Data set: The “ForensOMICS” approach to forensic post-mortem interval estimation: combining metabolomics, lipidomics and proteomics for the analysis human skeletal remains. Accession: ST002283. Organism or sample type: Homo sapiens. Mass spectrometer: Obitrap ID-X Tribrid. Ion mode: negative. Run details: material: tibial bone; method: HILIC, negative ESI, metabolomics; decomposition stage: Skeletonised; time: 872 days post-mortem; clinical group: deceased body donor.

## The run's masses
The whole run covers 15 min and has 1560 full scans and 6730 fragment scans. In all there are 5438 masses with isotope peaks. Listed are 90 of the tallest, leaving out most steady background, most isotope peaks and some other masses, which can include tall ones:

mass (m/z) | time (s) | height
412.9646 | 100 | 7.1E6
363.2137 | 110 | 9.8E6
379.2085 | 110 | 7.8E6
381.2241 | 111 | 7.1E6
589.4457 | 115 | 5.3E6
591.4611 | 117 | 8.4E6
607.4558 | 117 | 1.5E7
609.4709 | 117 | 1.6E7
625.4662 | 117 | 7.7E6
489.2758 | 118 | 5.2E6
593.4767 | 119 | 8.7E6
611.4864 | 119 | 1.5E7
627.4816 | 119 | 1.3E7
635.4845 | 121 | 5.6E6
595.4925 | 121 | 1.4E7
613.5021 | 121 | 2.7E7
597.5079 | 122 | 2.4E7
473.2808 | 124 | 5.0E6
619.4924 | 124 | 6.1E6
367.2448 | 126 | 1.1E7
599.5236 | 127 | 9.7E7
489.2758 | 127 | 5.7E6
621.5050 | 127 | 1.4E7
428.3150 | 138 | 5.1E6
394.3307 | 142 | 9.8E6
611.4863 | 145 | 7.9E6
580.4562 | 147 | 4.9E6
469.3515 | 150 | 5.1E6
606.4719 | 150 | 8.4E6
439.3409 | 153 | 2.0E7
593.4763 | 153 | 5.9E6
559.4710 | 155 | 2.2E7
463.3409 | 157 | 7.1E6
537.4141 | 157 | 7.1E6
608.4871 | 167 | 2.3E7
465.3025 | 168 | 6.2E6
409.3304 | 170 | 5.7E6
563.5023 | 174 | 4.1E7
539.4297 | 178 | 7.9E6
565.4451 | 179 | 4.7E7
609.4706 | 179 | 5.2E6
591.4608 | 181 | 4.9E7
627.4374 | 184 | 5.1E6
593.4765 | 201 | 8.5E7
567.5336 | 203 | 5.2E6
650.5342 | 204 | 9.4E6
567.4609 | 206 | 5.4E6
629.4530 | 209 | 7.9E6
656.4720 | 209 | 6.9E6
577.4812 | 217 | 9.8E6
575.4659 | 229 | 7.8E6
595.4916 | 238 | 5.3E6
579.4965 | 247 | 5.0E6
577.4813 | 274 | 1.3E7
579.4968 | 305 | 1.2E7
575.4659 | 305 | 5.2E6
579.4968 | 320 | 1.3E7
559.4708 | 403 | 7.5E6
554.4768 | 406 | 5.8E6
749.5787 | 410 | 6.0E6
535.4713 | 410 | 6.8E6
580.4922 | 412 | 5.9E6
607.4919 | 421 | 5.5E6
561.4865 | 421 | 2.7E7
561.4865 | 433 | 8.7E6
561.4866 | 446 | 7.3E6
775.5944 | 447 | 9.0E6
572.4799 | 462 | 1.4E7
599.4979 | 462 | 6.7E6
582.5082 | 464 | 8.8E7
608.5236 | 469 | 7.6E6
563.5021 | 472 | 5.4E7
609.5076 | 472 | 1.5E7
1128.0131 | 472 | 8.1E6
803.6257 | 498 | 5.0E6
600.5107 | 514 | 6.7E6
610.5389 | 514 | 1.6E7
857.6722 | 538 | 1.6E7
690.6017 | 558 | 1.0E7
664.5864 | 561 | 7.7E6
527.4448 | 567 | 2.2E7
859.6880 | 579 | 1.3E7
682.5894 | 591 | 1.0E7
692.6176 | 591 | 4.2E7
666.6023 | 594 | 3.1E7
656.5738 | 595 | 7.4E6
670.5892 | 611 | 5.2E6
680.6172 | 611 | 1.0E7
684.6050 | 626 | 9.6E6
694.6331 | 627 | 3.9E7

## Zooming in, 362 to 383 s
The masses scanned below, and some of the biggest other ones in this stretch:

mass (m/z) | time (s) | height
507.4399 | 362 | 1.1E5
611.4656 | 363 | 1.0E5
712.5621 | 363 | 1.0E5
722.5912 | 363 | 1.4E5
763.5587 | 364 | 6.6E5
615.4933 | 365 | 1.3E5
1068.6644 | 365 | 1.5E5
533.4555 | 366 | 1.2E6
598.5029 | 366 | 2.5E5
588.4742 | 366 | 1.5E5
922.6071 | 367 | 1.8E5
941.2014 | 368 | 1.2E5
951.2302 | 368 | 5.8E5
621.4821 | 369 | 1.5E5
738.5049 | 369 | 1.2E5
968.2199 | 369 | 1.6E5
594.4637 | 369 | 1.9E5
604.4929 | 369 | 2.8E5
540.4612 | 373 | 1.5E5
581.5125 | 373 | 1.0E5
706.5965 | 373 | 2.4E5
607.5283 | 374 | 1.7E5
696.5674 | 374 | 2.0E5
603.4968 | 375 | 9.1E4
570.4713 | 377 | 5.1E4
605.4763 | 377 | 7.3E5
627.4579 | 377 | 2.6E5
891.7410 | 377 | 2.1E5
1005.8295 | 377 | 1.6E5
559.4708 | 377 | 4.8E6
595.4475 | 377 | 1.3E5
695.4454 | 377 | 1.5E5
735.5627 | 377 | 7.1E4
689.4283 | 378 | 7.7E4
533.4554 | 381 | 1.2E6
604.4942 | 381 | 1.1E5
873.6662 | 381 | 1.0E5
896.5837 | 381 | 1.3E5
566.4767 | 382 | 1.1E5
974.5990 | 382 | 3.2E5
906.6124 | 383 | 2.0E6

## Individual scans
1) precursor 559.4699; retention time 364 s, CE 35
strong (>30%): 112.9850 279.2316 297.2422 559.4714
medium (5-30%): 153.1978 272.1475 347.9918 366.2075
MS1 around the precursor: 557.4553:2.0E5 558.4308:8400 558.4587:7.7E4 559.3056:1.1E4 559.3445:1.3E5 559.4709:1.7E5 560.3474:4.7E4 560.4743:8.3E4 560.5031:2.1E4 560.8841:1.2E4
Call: Ion formula C36H63O4-; adduct and structure open. Class: Fatty Acyls. This scan alone may not settle the call.
Fragment ions:
  559.4714 precursor
  297.2422 C18H33O3-
  279.2316 C18H31O2-

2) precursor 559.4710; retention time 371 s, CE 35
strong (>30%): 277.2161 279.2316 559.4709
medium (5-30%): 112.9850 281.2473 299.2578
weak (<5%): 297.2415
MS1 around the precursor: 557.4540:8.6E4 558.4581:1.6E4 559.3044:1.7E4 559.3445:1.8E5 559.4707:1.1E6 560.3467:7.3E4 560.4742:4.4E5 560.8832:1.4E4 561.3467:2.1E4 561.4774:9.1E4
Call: Ion formula C36H63O4-; adduct and structure open. Class: Fatty Acyls.
Fragment ions:
  559.4709 precursor
  299.2578 C18H35O3-
  297.2415 C18H33O3-
  281.2473 C18H33O2-
  279.2316 C18H31O2-
  277.2161 C18H29O2-

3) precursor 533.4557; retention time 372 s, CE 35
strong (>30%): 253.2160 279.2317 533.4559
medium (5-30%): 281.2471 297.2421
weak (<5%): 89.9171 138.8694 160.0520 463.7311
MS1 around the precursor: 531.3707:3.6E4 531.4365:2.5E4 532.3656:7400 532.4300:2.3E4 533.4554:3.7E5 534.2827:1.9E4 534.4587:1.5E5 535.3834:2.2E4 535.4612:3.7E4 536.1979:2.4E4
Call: Ion formula C34H61O4-; adduct and structure open. Class: Fatty Acyls.
Fragment ions:
  533.4559 precursor
  297.2421 C18H33O3-
  281.2471 C18H33O2-
  279.2317 C18H31O2-
  253.2160 C16H29O2-

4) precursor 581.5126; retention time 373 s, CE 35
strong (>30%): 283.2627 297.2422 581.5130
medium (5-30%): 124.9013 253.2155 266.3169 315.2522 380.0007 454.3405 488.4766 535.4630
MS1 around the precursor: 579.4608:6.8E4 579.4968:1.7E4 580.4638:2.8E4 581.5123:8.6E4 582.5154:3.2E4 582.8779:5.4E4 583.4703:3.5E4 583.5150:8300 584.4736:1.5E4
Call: Ion formula C36H69O5-; adduct and structure open. Class: Fatty Acyls.
Fragment ions:
  581.5130 precursor
  315.2522 C18H35O4-
  297.2422 C18H33O3-
  283.2627 C18H35O2-
  253.2155 C16H29O2-

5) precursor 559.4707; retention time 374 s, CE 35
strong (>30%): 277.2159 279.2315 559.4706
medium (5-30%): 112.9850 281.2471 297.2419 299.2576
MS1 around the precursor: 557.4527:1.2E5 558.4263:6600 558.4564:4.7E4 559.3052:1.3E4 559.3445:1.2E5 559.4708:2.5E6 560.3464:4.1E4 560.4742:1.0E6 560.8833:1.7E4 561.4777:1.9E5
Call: Ion formula C36H63O4-; adduct and structure open. Class: Fatty Acyls.
Fragment ions:
  559.4706 precursor
  299.2576 C18H35O3-
  297.2419 C18H33O3-
  281.2471 C18H33O2-
  279.2315 C18H31O2-
  277.2159 C18H29O2-

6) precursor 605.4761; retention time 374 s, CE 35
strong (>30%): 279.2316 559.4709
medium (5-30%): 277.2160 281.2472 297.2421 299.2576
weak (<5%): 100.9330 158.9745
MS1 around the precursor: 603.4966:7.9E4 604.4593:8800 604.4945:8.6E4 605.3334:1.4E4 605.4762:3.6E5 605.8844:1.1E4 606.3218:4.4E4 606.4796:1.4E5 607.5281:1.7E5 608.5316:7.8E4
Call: Appears at about the same time as scan 1, and together they fit one molecule, C36H64O4, as [M-H]- there and [M+HCOO]- here. That would make the ion C37H65O6-.
Fragment ions:
  559.4709 C36H63O4- (CH2O2 lost)
  299.2576 C18H35O3-
  297.2421 C18H33O3-
  281.2472 C18H33O2-
  279.2316 C18H31O2-
  277.2160 C18H29O2-

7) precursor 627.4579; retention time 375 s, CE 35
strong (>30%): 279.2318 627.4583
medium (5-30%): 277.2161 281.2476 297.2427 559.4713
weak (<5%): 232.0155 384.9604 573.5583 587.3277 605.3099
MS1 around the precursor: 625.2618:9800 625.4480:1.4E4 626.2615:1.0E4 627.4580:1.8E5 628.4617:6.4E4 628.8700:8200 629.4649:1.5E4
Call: Appears at about the same time as scan 1, and together they fit one molecule, C36H64O4, as [M-H]- there and [M-H+HCOONa]- here. So this ion is probably C37H64NaO6-.

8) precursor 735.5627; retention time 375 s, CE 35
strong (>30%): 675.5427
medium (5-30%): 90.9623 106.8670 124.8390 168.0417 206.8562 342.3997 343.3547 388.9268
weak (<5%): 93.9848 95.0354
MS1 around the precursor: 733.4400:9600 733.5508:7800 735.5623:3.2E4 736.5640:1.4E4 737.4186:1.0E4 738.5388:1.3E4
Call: Fragments are those of a sphingomyelin. Mass fits SM 33:0;O2, C38H79N2O6P, as [M+HCOO]-.
Fragment ions:
  675.5427 C37H76N2O6P- (C2H4O2 lost)
  343.3547 C22H47O2-
  168.0417 C4H11NO4P-
  95.0354 C2H7O4-

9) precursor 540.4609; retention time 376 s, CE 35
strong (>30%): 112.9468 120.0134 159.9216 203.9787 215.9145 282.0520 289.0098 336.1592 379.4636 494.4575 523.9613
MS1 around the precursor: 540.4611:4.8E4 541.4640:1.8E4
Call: Ion formula probably C32H62NO5-. This scan alone may not settle the call. Some main peaks are unassigned, so the spectrum may be mixed.

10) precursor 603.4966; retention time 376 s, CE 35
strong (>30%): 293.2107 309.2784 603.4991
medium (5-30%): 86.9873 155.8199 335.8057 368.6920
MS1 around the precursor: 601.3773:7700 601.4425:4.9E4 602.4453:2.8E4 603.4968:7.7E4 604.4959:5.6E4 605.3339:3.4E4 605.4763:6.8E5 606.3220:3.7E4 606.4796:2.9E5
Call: Ion formula C36H68NaO5-; adduct and structure open. This ion alone may not settle the call.

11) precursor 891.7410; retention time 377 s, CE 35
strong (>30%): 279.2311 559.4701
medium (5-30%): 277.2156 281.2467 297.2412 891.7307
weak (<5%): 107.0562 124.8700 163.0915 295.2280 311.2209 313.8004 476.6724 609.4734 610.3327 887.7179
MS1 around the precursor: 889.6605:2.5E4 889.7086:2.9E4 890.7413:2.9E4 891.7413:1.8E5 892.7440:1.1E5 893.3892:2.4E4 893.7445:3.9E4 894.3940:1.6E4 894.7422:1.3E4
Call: Ion formula probably C58H99O6-.
Fragment ions:
  891.7307 precursor
  559.4701 C36H63O4-
  297.2412 C18H33O3-
  281.2467 C18H33O2-
  279.2311 C18H31O2-
  277.2156 C18H29O2-

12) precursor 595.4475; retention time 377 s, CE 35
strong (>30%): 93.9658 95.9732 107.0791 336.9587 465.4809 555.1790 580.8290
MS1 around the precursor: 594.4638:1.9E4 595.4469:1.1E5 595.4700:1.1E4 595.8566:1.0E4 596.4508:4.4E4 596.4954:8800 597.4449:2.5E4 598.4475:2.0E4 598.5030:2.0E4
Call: This mass peaks at the same time as that of scan 1, and the two masses fit one molecule, C36H64O4, as [M-H]- there and [M+Cl]- here. That would make the ion C36H64ClO4-.

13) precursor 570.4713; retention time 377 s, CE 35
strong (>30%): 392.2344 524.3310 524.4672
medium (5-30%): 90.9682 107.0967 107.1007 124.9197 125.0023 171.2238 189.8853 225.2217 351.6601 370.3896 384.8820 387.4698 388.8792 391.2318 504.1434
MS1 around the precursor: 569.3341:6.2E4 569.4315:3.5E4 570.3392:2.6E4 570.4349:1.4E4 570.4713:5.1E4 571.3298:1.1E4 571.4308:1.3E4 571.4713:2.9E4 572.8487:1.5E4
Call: Ion formula probably C33H64NO6-. Some main peaks are unassigned, so the spectrum may be mixed.

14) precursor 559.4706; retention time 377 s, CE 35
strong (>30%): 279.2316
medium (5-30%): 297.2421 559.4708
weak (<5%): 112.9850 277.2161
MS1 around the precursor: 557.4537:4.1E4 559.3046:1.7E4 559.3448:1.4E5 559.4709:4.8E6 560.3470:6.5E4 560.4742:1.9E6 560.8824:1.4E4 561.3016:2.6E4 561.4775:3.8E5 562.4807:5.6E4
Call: Ion formula C36H63O4-; adduct and structure open. Class: Fatty Acyls.
Fragment ions:
  559.4708 precursor
  297.2421 C18H33O3-
  279.2316 C18H31O2-

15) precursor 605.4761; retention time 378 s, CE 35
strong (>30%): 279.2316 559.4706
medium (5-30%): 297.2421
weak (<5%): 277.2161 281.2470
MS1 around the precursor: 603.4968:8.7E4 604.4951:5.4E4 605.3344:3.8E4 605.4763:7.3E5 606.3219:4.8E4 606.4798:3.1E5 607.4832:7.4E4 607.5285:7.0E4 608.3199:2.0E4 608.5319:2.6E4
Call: This mass peaks at the same time as that of scan 1, and the two masses fit one molecule, C36H64O4, as [M-H]- there and [M+HCOO]- here. So this ion is probably C37H65O6-.
Fragment ions:
  559.4706 C36H63O4- (CH2O2 lost)
  297.2421 C18H33O3-
  279.2316 C18H31O2-

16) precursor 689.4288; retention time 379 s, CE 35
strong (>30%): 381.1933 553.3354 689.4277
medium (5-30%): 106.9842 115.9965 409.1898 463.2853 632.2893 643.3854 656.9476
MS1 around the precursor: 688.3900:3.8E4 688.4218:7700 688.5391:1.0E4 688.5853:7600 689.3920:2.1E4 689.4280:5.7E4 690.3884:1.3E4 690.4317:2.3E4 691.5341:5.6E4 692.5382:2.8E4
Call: Ion formula probably C37H60F3O8-. This ion alone may not settle the call.
Fragment ions:
  689.4277 precursor
  643.3854 C35H54F3O7- (C2H6O lost)

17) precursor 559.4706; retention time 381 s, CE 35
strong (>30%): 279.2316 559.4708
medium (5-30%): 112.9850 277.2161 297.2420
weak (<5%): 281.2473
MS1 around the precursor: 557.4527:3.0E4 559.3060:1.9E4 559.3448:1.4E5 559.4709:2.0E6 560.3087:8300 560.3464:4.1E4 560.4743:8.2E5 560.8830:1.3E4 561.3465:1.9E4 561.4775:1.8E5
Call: Ion formula C36H63O4-; adduct and structure open. Class: Fatty Acyls.
Fragment ions:
  559.4708 precursor
  297.2420 C18H33O3-
  281.2473 C18H33O2-
  279.2316 C18H31O2-
  277.2161 C18H29O2-

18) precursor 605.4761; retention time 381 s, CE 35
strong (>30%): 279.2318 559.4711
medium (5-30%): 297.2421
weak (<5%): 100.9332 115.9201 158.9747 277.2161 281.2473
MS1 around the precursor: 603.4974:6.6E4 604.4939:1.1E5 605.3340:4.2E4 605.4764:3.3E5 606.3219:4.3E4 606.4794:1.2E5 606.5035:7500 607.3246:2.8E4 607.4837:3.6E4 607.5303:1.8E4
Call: This mass peaks at the same time as that of scan 1, and the two masses fit one molecule, C36H64O4, as [M-H]- there and [M+HCOO]- here. That would make the ion C37H65O6-.
Fragment ions:
  559.4711 C36H63O4- (CH2O2 lost)
  297.2421 C18H33O3-
  281.2473 C18H33O2-
  279.2318 C18H31O2-
  277.2161 C18H29O2-

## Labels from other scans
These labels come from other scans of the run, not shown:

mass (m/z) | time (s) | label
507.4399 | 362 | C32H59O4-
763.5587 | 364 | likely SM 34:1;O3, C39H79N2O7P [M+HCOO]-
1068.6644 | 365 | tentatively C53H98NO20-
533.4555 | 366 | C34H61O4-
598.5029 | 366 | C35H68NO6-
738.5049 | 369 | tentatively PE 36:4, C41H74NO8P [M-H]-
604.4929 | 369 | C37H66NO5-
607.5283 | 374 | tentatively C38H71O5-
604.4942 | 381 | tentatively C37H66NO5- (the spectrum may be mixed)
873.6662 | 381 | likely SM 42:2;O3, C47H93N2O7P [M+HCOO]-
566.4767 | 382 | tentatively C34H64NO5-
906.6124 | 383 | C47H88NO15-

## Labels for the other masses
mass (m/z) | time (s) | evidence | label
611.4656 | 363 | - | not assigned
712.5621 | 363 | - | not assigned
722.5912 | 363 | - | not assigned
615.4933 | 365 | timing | probably [M+NO3]- of the molecule that gives 598.5029 (C34H67NO4)
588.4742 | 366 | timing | probably [M+Cl]- of the molecule that gives 598.5029 (C34H67NO4)
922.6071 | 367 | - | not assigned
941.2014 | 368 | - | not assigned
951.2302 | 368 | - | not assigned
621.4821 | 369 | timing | probably [M+NO3]- of the molecule that gives 604.4929 (C36H65NO3)
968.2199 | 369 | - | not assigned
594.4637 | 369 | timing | probably [M+Cl]- of the molecule that gives 604.4929 (C36H65NO3)
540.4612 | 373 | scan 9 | tentatively C32H62NO5- (the spectrum may be mixed)
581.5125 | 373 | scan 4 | C36H69O5-
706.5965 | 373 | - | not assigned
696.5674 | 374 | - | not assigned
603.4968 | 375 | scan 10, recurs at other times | probably C36H68NaO5- (perhaps background, or a peak's tail)
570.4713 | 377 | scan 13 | tentatively C33H64NO6- (the spectrum may be mixed)
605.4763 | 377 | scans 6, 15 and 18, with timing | probably [M+HCOO]- of the molecule that gives 559.4708 (C36H64O4)
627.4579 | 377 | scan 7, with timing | probably [M-H+HCOONa]- of the molecule that gives 559.4708 (C36H64O4)
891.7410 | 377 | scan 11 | tentatively C58H99O6-
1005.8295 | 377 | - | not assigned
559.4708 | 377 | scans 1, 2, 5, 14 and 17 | probably C36H63O4-, which with 605.4763, 595.4475 and 627.4579 fits [M-H]- of C36H64O4
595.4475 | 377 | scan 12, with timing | probably [M+Cl]- of the molecule that gives 559.4708 (C36H64O4)
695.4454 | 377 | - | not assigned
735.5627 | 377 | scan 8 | SM 33:0;O2, C38H79N2O6P [M+HCOO]-
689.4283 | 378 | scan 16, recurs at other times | tentatively C37H60F3O8- (perhaps background, or a peak's tail)
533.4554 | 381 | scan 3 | C34H61O4-
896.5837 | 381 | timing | probably [M+Cl]- of the molecule that gives 906.6124 (C46H87NO13)
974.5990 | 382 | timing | probably [M+HCOO+HCOONa]- of the molecule that gives 906.6124 (C46H87NO13)

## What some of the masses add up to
- At 366 s, 3 masses probably come from one molecule, C34H67NO4: 598.5029 [M+HCOO]-, 588.4742 [M+Cl]- and 615.4933 [M+NO3]-.
- At 369 s, 3 masses probably come from one molecule, C36H65NO3: 604.4929 [M+HCOO]-, 594.4637 [M+Cl]- and 621.4821 [M+NO3]-.
- At 377 s, 4 masses probably come from one molecule, C36H64O4: 559.4708 [M-H]-, 605.4763 [M+HCOO]-, 595.4475 [M+Cl]- and 627.4579 [M-H+HCOONa]-.
- At 383 s, 3 masses probably come from one molecule, C46H87NO13: 906.6124 [M+HCOO]-, 896.5837 [M+Cl]- and 974.5990 [M+HCOO+HCOONa]-.